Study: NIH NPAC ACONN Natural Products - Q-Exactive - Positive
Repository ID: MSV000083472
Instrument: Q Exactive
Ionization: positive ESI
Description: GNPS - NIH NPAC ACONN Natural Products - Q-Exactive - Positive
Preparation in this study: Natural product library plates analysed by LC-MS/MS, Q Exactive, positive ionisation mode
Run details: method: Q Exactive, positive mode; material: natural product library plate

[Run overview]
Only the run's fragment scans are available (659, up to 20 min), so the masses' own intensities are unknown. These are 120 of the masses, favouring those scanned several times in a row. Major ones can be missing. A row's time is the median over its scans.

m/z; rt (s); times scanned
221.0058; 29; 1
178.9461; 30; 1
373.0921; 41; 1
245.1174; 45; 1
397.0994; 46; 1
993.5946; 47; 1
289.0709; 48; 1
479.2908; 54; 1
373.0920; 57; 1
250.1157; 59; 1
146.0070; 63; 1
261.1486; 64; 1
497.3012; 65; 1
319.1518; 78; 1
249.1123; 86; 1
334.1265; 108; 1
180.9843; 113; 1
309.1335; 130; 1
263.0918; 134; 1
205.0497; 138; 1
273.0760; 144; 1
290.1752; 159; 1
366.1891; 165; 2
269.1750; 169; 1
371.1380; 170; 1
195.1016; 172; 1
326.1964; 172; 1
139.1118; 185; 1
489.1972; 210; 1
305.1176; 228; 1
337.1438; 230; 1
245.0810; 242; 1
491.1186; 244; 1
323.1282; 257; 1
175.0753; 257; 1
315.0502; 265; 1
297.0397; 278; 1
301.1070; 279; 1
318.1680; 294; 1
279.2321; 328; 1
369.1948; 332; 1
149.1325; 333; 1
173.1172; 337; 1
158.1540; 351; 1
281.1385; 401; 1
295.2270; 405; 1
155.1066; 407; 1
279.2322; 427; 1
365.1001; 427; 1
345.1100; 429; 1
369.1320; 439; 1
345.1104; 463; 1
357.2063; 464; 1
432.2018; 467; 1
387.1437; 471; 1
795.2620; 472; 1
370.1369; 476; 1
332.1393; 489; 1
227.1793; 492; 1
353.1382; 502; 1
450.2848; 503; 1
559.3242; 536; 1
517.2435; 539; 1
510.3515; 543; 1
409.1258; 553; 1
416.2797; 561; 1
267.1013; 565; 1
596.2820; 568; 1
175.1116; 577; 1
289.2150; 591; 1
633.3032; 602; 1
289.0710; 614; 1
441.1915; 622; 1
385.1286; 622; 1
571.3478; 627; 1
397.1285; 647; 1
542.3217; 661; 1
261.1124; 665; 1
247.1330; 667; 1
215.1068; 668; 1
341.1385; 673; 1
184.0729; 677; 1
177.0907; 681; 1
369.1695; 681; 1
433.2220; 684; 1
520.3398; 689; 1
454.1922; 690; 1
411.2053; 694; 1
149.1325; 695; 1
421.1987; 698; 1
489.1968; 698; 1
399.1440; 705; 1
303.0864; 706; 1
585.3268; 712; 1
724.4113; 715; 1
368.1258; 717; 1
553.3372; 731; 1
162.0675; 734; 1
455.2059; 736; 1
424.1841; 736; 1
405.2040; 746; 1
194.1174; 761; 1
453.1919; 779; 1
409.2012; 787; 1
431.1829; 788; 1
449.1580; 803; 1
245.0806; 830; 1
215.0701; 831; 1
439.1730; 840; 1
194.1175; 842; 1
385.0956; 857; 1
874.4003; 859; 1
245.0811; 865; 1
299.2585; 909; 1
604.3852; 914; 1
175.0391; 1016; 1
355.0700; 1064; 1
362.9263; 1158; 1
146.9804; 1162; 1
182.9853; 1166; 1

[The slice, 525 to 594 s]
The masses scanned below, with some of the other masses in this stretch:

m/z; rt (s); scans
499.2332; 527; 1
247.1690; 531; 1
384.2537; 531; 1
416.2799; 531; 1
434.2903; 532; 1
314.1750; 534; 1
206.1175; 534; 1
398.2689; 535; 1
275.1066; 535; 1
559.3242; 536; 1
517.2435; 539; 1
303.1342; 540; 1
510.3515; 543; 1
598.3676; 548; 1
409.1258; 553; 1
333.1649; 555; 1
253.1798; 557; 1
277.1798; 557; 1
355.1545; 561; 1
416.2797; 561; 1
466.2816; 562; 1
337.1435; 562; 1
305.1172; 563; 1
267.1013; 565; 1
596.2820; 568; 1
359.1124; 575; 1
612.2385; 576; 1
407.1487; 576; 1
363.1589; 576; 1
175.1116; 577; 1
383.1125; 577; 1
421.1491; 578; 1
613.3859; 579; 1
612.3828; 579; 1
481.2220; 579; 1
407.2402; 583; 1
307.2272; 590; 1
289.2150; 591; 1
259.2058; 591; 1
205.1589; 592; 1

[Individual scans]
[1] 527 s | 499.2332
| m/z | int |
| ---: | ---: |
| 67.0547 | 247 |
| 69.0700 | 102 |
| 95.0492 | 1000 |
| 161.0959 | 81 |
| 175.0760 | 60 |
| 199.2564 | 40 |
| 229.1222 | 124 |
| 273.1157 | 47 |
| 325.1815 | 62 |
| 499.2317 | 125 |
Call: Likely Dihydrotrichotetronine, CC=CC=CC(O)=C1C(=O)C2(C)C(=O)C(C)(O)C1C(C1(C)OC(=O)C(C)=C1O)C2C(=O)CCC=CC (C28H34O8, [M+H]+).
Assigned peaks:
m/z 499.2317 C28H35O8+ (precursor)
m/z 229.1222 C15H17O2+
m/z 175.0760 C11H11O2+
m/z 161.0959 C11H13O+
m/z 95.0492 C6H7O+
m/z 69.0700 C5H9+
m/z 67.0547 C5H7+
Ranked candidates for C28H34O8 [M+H]+:
Dihydrotrichotetronine, CC=CC=CC(O)=C1C(=O)C2(C)C(=O)C(C)(O)C1C(C1(C)OC(=O)C(C)=C1O)C2C(=O)CCC=CC 0.71
something else 0.29

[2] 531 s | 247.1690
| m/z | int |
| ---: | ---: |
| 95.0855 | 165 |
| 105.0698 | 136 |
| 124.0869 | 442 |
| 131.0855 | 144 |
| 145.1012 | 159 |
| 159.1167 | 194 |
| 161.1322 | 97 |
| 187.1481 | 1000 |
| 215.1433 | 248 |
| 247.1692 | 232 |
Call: Ion formula C16H23O2+; adduct and structure open.
Assigned peaks:
m/z 247.1692 C16H23O2+ (precursor)
m/z 215.1433 C15H19O+
m/z 187.1481 C14H19+
m/z 161.1322 C12H17+
m/z 159.1167 C12H15+
m/z 145.1012 C11H13+
m/z 131.0855 C10H11+
m/z 105.0698 C8H9+
m/z 95.0855 C7H11+

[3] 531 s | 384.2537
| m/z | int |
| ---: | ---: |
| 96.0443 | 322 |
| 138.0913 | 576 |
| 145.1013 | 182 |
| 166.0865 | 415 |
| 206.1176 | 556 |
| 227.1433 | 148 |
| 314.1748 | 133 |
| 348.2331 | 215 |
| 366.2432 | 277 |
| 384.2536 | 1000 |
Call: Ion formula C24H34NO3+; adduct and structure open.
Assigned peaks:
m/z 384.2536 C24H34NO3+ (precursor)
m/z 366.2432 C24H32NO2+
m/z 348.2331 C24H30NO+
m/z 314.1748 C19H24NO3+
m/z 227.1433 C16H19O+
m/z 206.1176 C12H16NO2+
m/z 166.0865 C9H12NO2+
m/z 145.1013 C11H13+
m/z 138.0913 C8H12NO+
m/z 96.0443 C5H6NO+

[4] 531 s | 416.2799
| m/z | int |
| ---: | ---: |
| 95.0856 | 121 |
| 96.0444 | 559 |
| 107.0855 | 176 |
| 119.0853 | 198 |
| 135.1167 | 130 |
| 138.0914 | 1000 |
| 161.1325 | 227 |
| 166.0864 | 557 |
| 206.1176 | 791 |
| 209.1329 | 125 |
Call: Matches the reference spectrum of Flavichalasine F. Formula C25H39NO5, ion [M+H-H2O]+, structure COC1CC(=O)C23C(=O)NC(CC(C)C)C2C(C)C(C)=CC3C=C(C)CCC(O)C1O. (Alkaloids and derivatives / Cytochalasans).
Assigned peaks:
m/z 209.1329 C16H17+
m/z 206.1176 C12H16NO2+
m/z 166.0864 C9H12NO2+
m/z 161.1325 C12H17+
m/z 138.0914 C8H12NO+
m/z 135.1167 C10H15+
m/z 119.0853 C9H11+
m/z 107.0855 C8H11+
m/z 96.0444 C5H6NO+
m/z 95.0856 C7H11+

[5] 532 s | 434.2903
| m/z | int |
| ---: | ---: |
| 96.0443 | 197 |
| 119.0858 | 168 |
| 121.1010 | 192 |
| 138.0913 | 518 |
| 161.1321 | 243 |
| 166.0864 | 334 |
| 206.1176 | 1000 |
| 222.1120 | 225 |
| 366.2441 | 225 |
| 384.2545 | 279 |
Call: Comes out with scan 4, and together they fit one molecule, C25H39NO5, as [M+H-H2O]+ there and [M+H]+ here. [M+H]+ of Flavichalasine F (C25H39NO5); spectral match. COC1CC(=O)C23C(=O)NC(CC(C)C)C2C(C)C(C)=CC3C=C(C)CCC(O)C1O. Compound class: Alkaloids and derivatives > Cytochalasans.
Assigned peaks:
m/z 384.2545 C24H34NO3+
m/z 366.2441 C24H32NO2+
m/z 222.1120 C12H16NO3+
m/z 206.1176 C12H16NO2+
m/z 166.0864 C9H12NO2+
m/z 161.1321 C12H17+
m/z 138.0913 C8H12NO+
m/z 121.1010 C9H13+
m/z 119.0858 C9H11+
m/z 96.0443 C5H6NO+

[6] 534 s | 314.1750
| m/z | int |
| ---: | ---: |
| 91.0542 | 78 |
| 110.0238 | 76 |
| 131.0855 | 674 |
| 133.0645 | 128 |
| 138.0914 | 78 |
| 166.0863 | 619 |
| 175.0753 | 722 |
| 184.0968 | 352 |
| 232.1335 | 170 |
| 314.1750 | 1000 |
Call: Ion formula C19H24NO3+; adduct and structure open.
Assigned peaks:
m/z 314.1750 C19H24NO3+ (precursor)
m/z 232.1335 C14H18NO2+
m/z 184.0968 C9H14NO3+
m/z 175.0753 C11H11O2+
m/z 166.0863 C9H12NO2+
m/z 138.0914 C8H12NO+
m/z 133.0645 C9H9O+
m/z 131.0855 C10H11+
m/z 110.0238 C5H4NO2+
m/z 91.0542 C7H7+

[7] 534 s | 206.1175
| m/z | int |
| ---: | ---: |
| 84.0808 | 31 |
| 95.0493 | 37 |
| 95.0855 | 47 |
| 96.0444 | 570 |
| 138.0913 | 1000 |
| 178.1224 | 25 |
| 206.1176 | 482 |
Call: Ion formula C12H16NO2+; adduct and structure open.
Assigned peaks:
m/z 206.1176 C12H16NO2+ (precursor)
m/z 138.0913 C8H12NO+
m/z 96.0444 C5H6NO+
m/z 95.0855 C7H11+

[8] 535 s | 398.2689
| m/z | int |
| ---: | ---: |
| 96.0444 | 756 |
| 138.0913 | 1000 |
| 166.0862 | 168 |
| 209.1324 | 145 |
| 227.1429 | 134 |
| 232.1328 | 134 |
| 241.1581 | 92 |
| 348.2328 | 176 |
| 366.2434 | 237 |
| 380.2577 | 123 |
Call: Appears at about the same time as scan 4, and together they fit one molecule, C25H39NO5, as [M+H-H2O]+ there and [M+H-2H2O]+ here. The ion is then C25H36NO3+.
Assigned peaks:
m/z 380.2577 C25H34NO2+
m/z 366.2434 C24H32NO2+
m/z 348.2328 C24H30NO+
m/z 241.1581 C17H21O+
m/z 232.1328 C14H18NO2+
m/z 227.1429 C16H19O+
m/z 209.1324 C16H17+
m/z 166.0862 C9H12NO2+
m/z 138.0913 C8H12NO+
m/z 96.0444 C5H6NO+
Ranked candidates for C25H37NO4 [M+H-H2O]+:
COC1CC(=O)C23C(=O)NC(CC(C)C)C2C(C)C(C)=CC3C=C(C)CCCC1=O (in silico) 0.08
Phomacin C, CC1=CC2C=C(C)C(C)C3C(CC(C)C)NC(=O)C23C(=O)C=CC(O)CC(CO)C1 0.03
something else 0.89

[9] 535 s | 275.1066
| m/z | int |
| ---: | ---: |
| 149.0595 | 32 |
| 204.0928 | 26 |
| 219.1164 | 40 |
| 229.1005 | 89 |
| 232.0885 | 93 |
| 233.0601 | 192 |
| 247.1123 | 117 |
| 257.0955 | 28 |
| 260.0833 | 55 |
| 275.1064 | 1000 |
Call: Ion formula C19H15O2+; adduct and structure open.
Assigned peaks:
m/z 275.1064 C19H15O2+ (precursor)
m/z 260.0833 C18H12O2+•
m/z 257.0955 C19H13O+
m/z 247.1123 C18H15O+
m/z 233.0601 C16H9O2+
m/z 232.0885 C17H12O+•
m/z 229.1005 C18H13+
m/z 219.1164 C17H15+
m/z 204.0928 C16H12+•
m/z 149.0595 C9H9O2+

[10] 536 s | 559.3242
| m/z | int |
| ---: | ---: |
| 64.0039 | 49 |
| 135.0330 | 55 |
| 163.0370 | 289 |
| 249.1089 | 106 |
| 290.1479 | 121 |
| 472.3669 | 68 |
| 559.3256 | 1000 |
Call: Ion formula probably C30H48NaO8+.
Assigned peaks:
m/z 559.3256 C30H48NaO8+ (precursor)
m/z 290.1479 C15H23NaO4+•
m/z 249.1089 C12H18NaO4+
m/z 163.0370 C7H8NaO3+

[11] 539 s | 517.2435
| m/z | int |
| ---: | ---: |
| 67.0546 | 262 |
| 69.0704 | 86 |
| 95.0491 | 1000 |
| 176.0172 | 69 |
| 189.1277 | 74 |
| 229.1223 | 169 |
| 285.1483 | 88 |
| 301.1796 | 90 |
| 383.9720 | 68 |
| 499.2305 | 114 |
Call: Ion formula C28H37O9+; adduct and structure open.
Assigned peaks:
m/z 301.1796 C19H25O3+
m/z 285.1483 C18H21O3+
m/z 229.1223 C15H17O2+
m/z 189.1277 C13H17O+
m/z 95.0491 C6H7O+
m/z 69.0704 C5H9+
m/z 67.0546 C5H7+

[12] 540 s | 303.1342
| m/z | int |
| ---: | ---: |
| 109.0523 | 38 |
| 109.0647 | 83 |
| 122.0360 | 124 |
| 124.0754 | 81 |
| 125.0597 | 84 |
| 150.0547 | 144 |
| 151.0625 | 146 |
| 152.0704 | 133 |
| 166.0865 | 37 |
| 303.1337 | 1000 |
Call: Ion formula C16H19N2O4+; adduct and structure open.
Assigned peaks:
m/z 303.1337 C16H19N2O4+ (precursor)
m/z 166.0865 C9H12NO2+
m/z 152.0704 C8H10NO2+
m/z 151.0625 C8H9NO2+•
m/z 150.0547 C8H8NO2+
m/z 125.0597 C7H9O2+
m/z 124.0754 C7H10NO+
m/z 122.0360 C7H6O2+•
m/z 109.0647 C7H9O+
m/z 109.0523 C6H7NO+•

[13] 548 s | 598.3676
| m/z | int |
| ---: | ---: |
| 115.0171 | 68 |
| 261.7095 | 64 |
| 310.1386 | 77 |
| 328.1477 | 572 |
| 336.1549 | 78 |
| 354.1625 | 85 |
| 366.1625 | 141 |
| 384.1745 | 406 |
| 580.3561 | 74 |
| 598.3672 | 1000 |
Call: Precursor loses H2O to 580.3561. Formula candidates: C28H53N3NaO9+ 0.62. Top candidate: [M+Na]+ of C28H53N3O9. Under C28H53N3NaO9+: assigned product ions: 580.3561 C28H51N3NaO8+, 384.1745 C15H27N3NaO7+, 366.1625 C15H25N3NaO6+, 354.1625 C14H25N3NaO6+, 328.1477 C12H23N3NaO6+.

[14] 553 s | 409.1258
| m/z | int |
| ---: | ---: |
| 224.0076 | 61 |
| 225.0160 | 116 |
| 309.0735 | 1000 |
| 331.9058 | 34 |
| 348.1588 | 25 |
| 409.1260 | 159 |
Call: [M+Na]+ of C21H22O7; probably CC=C(C)C(=O)OC(COc1c2occc2cc2ccc(=O)oc12)C(C)(C)O or a near isomer. Class: Coumarins and derivatives.
Assigned peaks:
m/z 409.1260 C21H22NaO7+ (precursor)
m/z 309.0735 C16H14NaO5+
m/z 225.0160 C11H6NaO4+
Ranked candidates for C21H22O7 [M+Na]+:
CC=C(C)C(=O)OC(COc1c2occc2cc2ccc(=O)oc12)C(C)(C)O 0.14
CC=C(C)C(=O)OC(C)(C)C(O)COc1c2occc2cc2ccc(=O)oc12 0.06
something else 0.80

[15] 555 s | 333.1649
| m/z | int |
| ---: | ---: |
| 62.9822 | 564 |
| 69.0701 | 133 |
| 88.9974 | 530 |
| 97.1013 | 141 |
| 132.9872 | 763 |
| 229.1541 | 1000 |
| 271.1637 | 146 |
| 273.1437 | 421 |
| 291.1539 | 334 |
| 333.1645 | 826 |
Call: Precursor loses C2H2O to 291.1539, C2H4O2 to 273.1437. Fragments with one fitting formula: 97.1013 C7H13+, 69.0701 C5H9+.

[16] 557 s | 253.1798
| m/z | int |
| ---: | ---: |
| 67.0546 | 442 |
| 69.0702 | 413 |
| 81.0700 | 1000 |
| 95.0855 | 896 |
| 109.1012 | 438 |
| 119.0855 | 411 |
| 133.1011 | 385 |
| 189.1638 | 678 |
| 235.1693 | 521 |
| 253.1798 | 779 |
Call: Likely formula C15H24O3 ([M+H]+, ion C15H25O3+).
Assigned peaks:
m/z 253.1798 C15H25O3+ (precursor)
m/z 235.1693 C15H23O2+
m/z 189.1638 C14H21+
m/z 133.1011 C10H13+
m/z 119.0855 C9H11+
m/z 109.1012 C8H13+
m/z 95.0855 C7H11+
m/z 81.0700 C6H9+
m/z 69.0702 C5H9+
m/z 67.0546 C5H7+

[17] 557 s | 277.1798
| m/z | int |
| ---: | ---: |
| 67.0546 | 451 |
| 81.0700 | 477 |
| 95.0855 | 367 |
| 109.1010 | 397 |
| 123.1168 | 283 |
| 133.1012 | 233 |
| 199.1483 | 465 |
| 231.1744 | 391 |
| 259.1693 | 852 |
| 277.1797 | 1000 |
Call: Ion formula C17H25O3+; adduct and structure open.
Assigned peaks:
m/z 277.1797 C17H25O3+ (precursor)
m/z 259.1693 C17H23O2+
m/z 231.1744 C16H23O+
m/z 199.1483 C15H19+
m/z 133.1012 C10H13+
m/z 123.1168 C9H15+
m/z 109.1010 C8H13+
m/z 95.0855 C7H11+
m/z 81.0700 C6H9+
m/z 67.0546 C5H7+

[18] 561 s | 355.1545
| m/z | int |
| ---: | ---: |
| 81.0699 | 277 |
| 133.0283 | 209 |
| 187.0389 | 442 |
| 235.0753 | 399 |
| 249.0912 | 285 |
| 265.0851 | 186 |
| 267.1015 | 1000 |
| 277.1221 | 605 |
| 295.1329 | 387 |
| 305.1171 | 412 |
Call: Ion formula probably C21H23O5+.
Assigned peaks:
m/z 305.1171 C20H17O3+
m/z 295.1329 C19H19O3+
m/z 277.1221 C19H17O2+
m/z 267.1015 C17H15O3+
m/z 265.0851 C17H13O3+
m/z 249.0912 C17H13O2+
m/z 235.0753 C16H11O2+
m/z 187.0389 C11H7O3+
m/z 133.0283 C8H5O2+
m/z 81.0699 C6H9+

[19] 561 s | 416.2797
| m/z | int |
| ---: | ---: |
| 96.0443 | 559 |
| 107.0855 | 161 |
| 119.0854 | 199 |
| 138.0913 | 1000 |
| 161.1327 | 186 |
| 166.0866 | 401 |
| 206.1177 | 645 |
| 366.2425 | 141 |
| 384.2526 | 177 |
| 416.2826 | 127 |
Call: Ion formula C25H38NO4+; adduct and structure open. Class: Cytochalasans.
Assigned peaks:
m/z 416.2826 C25H38NO4+ (precursor)
m/z 384.2526 C24H34NO3+
m/z 366.2425 C24H32NO2+
m/z 206.1177 C12H16NO2+
m/z 166.0866 C9H12NO2+
m/z 161.1327 C12H17+
m/z 138.0913 C8H12NO+
m/z 119.0854 C9H11+
m/z 107.0855 C8H11+
m/z 96.0443 C5H6NO+

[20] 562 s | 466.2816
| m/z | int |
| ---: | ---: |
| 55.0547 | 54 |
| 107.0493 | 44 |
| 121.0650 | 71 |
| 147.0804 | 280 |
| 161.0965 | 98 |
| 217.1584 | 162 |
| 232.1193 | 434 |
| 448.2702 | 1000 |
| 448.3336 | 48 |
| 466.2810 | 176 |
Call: Precursor loses H2O to 448.2702. Fragments with one fitting formula: 121.0650 C8H9O+, 55.0547 C4H7+.

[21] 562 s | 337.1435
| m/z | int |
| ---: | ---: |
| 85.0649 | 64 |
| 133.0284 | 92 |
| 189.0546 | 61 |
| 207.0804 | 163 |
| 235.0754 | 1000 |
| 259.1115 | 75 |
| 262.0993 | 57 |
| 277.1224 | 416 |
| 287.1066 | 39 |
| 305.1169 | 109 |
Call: Ion formula C21H21O4+; adduct and structure open.
Assigned peaks:
m/z 305.1169 C20H17O3+
m/z 277.1224 C19H17O2+
m/z 259.1115 C19H15O+
m/z 235.0754 C16H11O2+
m/z 207.0804 C15H11O+
m/z 189.0546 C11H9O3+
m/z 133.0284 C8H5O2+
m/z 85.0649 C5H9O+

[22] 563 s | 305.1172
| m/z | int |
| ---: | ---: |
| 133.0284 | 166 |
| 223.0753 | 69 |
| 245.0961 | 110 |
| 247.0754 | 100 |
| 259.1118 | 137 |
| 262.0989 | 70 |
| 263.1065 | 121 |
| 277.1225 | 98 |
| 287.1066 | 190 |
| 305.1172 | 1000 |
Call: Ion formula C20H17O3+; adduct and structure open.
Assigned peaks:
m/z 305.1172 C20H17O3+ (precursor)
m/z 287.1066 C20H15O2+
m/z 277.1225 C19H17O2+
m/z 263.1065 C18H15O2+
m/z 262.0989 C18H14O2+•
m/z 259.1118 C19H15O+
m/z 247.0754 C17H11O2+
m/z 245.0961 C18H13O+
m/z 223.0753 C15H11O2+
m/z 133.0284 C8H5O2+

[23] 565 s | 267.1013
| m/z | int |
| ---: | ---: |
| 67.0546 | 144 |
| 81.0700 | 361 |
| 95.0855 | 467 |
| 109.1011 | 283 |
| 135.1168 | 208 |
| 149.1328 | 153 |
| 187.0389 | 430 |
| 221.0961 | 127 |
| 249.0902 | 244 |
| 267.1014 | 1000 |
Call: Ion formula C17H15O3+; adduct and structure open.
Assigned peaks:
m/z 267.1014 C17H15O3+ (precursor)
m/z 249.0902 C17H13O2+
m/z 221.0961 C16H13O+
m/z 187.0389 C11H7O3+
m/z 81.0700 C6H9+
m/z 67.0546 C5H7+

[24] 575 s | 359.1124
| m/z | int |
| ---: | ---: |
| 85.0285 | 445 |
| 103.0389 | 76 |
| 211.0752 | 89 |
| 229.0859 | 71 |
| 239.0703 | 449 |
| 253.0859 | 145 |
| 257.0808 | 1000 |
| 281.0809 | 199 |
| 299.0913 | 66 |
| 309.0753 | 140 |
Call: Ion formula C19H19O7+; adduct and structure open.
Assigned peaks:
m/z 309.0753 C18H13O5+
m/z 299.0913 C17H15O5+
m/z 281.0809 C17H13O4+
m/z 257.0808 C15H13O4+
m/z 253.0859 C16H13O3+
m/z 239.0703 C15H11O3+
m/z 229.0859 C14H13O3+
m/z 211.0752 C14H11O2+
m/z 103.0389 C4H7O3+
m/z 85.0285 C4H5O2+

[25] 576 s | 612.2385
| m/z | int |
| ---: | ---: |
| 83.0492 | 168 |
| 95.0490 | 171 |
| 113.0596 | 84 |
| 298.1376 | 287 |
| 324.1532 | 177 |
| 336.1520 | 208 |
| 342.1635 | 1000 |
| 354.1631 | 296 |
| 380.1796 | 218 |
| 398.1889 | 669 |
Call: Fragments with one fitting formula: 113.0596 C6H9O2+, 95.0490 C6H7O+, 83.0492 C5H7O+.

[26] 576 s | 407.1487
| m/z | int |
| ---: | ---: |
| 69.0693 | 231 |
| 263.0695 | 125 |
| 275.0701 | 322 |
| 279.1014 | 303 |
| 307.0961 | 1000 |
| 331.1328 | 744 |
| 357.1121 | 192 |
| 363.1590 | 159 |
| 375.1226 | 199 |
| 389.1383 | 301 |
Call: Ion formula C24H23O6+; adduct and structure open.
Assigned peaks:
m/z 389.1383 C24H21O5+
m/z 375.1226 C23H19O5+
m/z 363.1590 C23H23O4+
m/z 357.1121 C23H17O4+
m/z 331.1328 C22H19O3+
m/z 307.0961 C19H15O4+
m/z 279.1014 C18H15O3+
m/z 275.0701 C18H11O3+
m/z 263.0695 C17H11O3+
m/z 69.0693 C5H9+

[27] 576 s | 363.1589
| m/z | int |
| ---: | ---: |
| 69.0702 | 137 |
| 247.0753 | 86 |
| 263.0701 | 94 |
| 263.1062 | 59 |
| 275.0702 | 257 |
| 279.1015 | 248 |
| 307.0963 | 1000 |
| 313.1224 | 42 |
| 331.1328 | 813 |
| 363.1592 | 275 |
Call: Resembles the [M+H-H2O]+ spectrum of Butyrolactone I (COC(=O)C1(Cc2ccc(O)c(CC=C(C)C)c2)OC(=O)C(O)=C1c1ccc(O)cc1, m/z 407.1489); the precursor differs by -CO2. That gives C23H23O4+. The formula is firmer than the structure.
Assigned peaks:
m/z 363.1592 C23H23O4+ (precursor)
m/z 331.1328 C22H19O3+
m/z 313.1224 C22H17O2+
m/z 307.0963 C19H15O4+
m/z 279.1015 C18H15O3+
m/z 275.0702 C18H11O3+
m/z 263.1062 C18H15O2+
m/z 263.0701 C17H11O3+
m/z 247.0753 C17H11O2+

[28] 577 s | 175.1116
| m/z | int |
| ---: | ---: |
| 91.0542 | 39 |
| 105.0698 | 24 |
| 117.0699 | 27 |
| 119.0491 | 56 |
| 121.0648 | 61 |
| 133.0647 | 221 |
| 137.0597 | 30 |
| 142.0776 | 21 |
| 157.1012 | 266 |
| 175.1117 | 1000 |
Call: Ion formula C12H15O+; adduct and structure open.
Assigned peaks:
m/z 175.1117 C12H15O+ (precursor)
m/z 157.1012 C12H13+
m/z 133.0647 C9H9O+
m/z 121.0648 C8H9O+
m/z 119.0491 C8H7O+
m/z 117.0699 C9H9+
m/z 105.0698 C8H9+
m/z 91.0542 C7H7+

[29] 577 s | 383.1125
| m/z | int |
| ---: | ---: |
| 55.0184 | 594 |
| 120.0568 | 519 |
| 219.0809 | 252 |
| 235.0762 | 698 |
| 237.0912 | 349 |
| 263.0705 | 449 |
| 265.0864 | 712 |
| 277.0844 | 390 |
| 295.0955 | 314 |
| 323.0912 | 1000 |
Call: Likely formula C21H18O7 ([M+H]+, ion C21H19O7+).
Assigned peaks:
m/z 323.0912 C19H15O5+
m/z 295.0955 C18H15O4+
m/z 265.0864 C17H13O3+
m/z 263.0705 C17H11O3+
m/z 237.0912 C16H13O2+
m/z 235.0762 C16H11O2+
m/z 219.0809 C16H11O+
m/z 120.0568 C8H8O+•
m/z 55.0184 C3H3O+

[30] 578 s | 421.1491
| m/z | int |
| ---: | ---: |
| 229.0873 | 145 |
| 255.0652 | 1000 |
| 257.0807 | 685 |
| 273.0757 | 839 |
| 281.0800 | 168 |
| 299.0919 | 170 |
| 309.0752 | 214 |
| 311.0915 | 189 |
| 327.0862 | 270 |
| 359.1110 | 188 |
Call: [M+H]+ of C21H24O9; a weak lead is Chromomycinone, COC(C(=O)C(O)C(C)O)C1Cc2cc3cc(O)c(C)c(O)c3c(O)c2C(=O)C1O or something close to it.
Assigned peaks:
m/z 327.0862 C18H15O6+
m/z 311.0915 C18H15O5+
m/z 309.0752 C18H13O5+
m/z 299.0919 C17H15O5+
m/z 273.0757 C15H13O5+
m/z 257.0807 C15H13O4+
m/z 255.0652 C15H11O4+
Ranked candidates for C21H24O9 [M+H]+:
Chromomycinone, COC(C(=O)C(O)C(C)O)C1Cc2cc3cc(O)c(C)c(O)c3c(O)c2C(=O)C1O 0.32
Mensacarcin, COc1cccc2c1C(OC)C13OC1(C2=O)C(O)C(C)C(O)(C(=O)C1OC1C)C3O 0.03
something else 0.65

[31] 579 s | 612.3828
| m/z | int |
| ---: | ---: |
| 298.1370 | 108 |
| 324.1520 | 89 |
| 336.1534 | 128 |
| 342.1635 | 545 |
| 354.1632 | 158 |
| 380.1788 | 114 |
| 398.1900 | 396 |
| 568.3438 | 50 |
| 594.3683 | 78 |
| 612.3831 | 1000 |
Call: Not annotated.

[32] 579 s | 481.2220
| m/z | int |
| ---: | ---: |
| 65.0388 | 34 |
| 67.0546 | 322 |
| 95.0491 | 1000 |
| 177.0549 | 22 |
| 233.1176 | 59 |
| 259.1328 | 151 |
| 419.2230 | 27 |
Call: Ion formula C28H33O7+; adduct and structure open.
Assigned peaks:
m/z 259.1328 C16H19O3+
m/z 233.1176 C14H17O3+
m/z 95.0491 C6H7O+
m/z 67.0546 C5H7+

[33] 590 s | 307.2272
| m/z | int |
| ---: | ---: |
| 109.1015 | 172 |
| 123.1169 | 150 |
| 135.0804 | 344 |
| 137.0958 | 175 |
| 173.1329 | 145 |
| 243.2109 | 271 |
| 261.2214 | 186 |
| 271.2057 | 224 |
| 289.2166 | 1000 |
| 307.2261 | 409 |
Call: Ion formula C19H31O3+; adduct and structure open.
Assigned peaks:
m/z 307.2261 C19H31O3+ (precursor)
m/z 289.2166 C19H29O2+
m/z 271.2057 C19H27O+
m/z 261.2214 C18H29O+
m/z 243.2109 C18H27+
m/z 173.1329 C13H17+
m/z 137.0958 C9H13O+
m/z 135.0804 C9H11O+
m/z 123.1169 C9H15+
m/z 109.1015 C8H13+

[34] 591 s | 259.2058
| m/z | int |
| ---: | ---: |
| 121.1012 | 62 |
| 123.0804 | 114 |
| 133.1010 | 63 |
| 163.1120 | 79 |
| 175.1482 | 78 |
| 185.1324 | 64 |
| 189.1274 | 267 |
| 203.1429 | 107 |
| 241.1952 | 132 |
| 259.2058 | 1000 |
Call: Ion formula C18H27O+; adduct and structure open.
Assigned peaks:
m/z 259.2058 C18H27O+ (precursor)
m/z 241.1952 C18H25+
m/z 203.1429 C14H19O+
m/z 189.1274 C13H17O+
m/z 185.1324 C14H17+
m/z 175.1482 C13H19+
m/z 163.1120 C11H15O+
m/z 133.1010 C10H13+
m/z 123.0804 C8H11O+
m/z 121.1012 C9H13+

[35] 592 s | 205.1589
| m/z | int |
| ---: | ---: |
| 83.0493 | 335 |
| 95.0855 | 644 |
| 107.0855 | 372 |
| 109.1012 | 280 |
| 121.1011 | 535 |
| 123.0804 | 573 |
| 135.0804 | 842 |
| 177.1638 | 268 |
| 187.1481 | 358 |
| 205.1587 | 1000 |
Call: Ion formula C14H21O+; adduct and structure open.
Assigned peaks:
m/z 205.1587 C14H21O+ (precursor)
m/z 187.1481 C14H19+
m/z 177.1638 C13H21+
m/z 135.0804 C9H11O+
m/z 123.0804 C8H11O+
m/z 121.1011 C9H13+
m/z 109.1012 C8H13+
m/z 107.0855 C8H11+
m/z 95.0855 C7H11+
m/z 83.0493 C5H7O+

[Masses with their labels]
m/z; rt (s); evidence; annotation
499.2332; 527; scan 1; likely Dihydrotrichotetronine, C28H34O8 [M+H]+
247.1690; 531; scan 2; C16H23O2+
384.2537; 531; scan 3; C24H34NO3+
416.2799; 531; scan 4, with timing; probably [M+H-H2O]+ of the molecule that gives 434.2903 (putatively Flavichalasine F)
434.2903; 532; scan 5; putatively Flavichalasine F, C25H39NO5 [M+H]+
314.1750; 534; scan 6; C19H24NO3+
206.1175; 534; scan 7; C12H16NO2+
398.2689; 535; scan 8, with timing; probably [M+H-2H2O]+ of the molecule that gives 434.2903 (putatively Flavichalasine F)
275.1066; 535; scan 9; C19H15O2+
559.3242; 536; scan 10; tentatively C30H48NaO8+
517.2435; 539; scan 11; C28H37O9+
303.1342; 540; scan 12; C16H19N2O4+
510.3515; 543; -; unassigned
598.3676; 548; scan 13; unassigned
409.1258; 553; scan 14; likely CC=C(C)C(=O)OC(COc1c2occc2cc2ccc(=O)oc12)C(C)(C)O or an isomer, C21H22O7 [M+Na]+
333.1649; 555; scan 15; unassigned
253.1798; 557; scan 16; probably C15H24O3 [M+H]+
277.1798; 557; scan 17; C17H25O3+
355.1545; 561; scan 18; tentatively C21H23O5+
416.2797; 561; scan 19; C25H38NO4+
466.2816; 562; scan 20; unassigned
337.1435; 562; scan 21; C21H21O4+
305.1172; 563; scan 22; C20H17O3+
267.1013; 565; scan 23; C17H15O3+
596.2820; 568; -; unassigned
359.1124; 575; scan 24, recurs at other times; C19H19O7+ (perhaps background, or a peak's tail)
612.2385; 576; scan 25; unassigned
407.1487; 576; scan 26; C24H23O6+
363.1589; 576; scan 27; C23H23O4+
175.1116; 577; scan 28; C12H15O+
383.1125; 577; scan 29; probably C21H18O7 [M+H]+
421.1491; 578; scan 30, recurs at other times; tentatively Chromomycinone or an isomer, C21H24O9 [M+H]+ (perhaps background, or a peak's tail)
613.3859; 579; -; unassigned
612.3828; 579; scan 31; unassigned
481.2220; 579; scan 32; C28H33O7+
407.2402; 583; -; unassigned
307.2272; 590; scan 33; C19H31O3+
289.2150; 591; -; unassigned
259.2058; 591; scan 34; C18H27O+
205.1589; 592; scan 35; C14H21O+

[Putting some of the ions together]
- At 532 s, 3 masses probably come from one molecule, putatively Flavichalasine F (C25H39NO5): 434.2903 [M+H]+, 416.2799 [M+H-H2O]+ and 398.2689 [M+H-2H2O]+.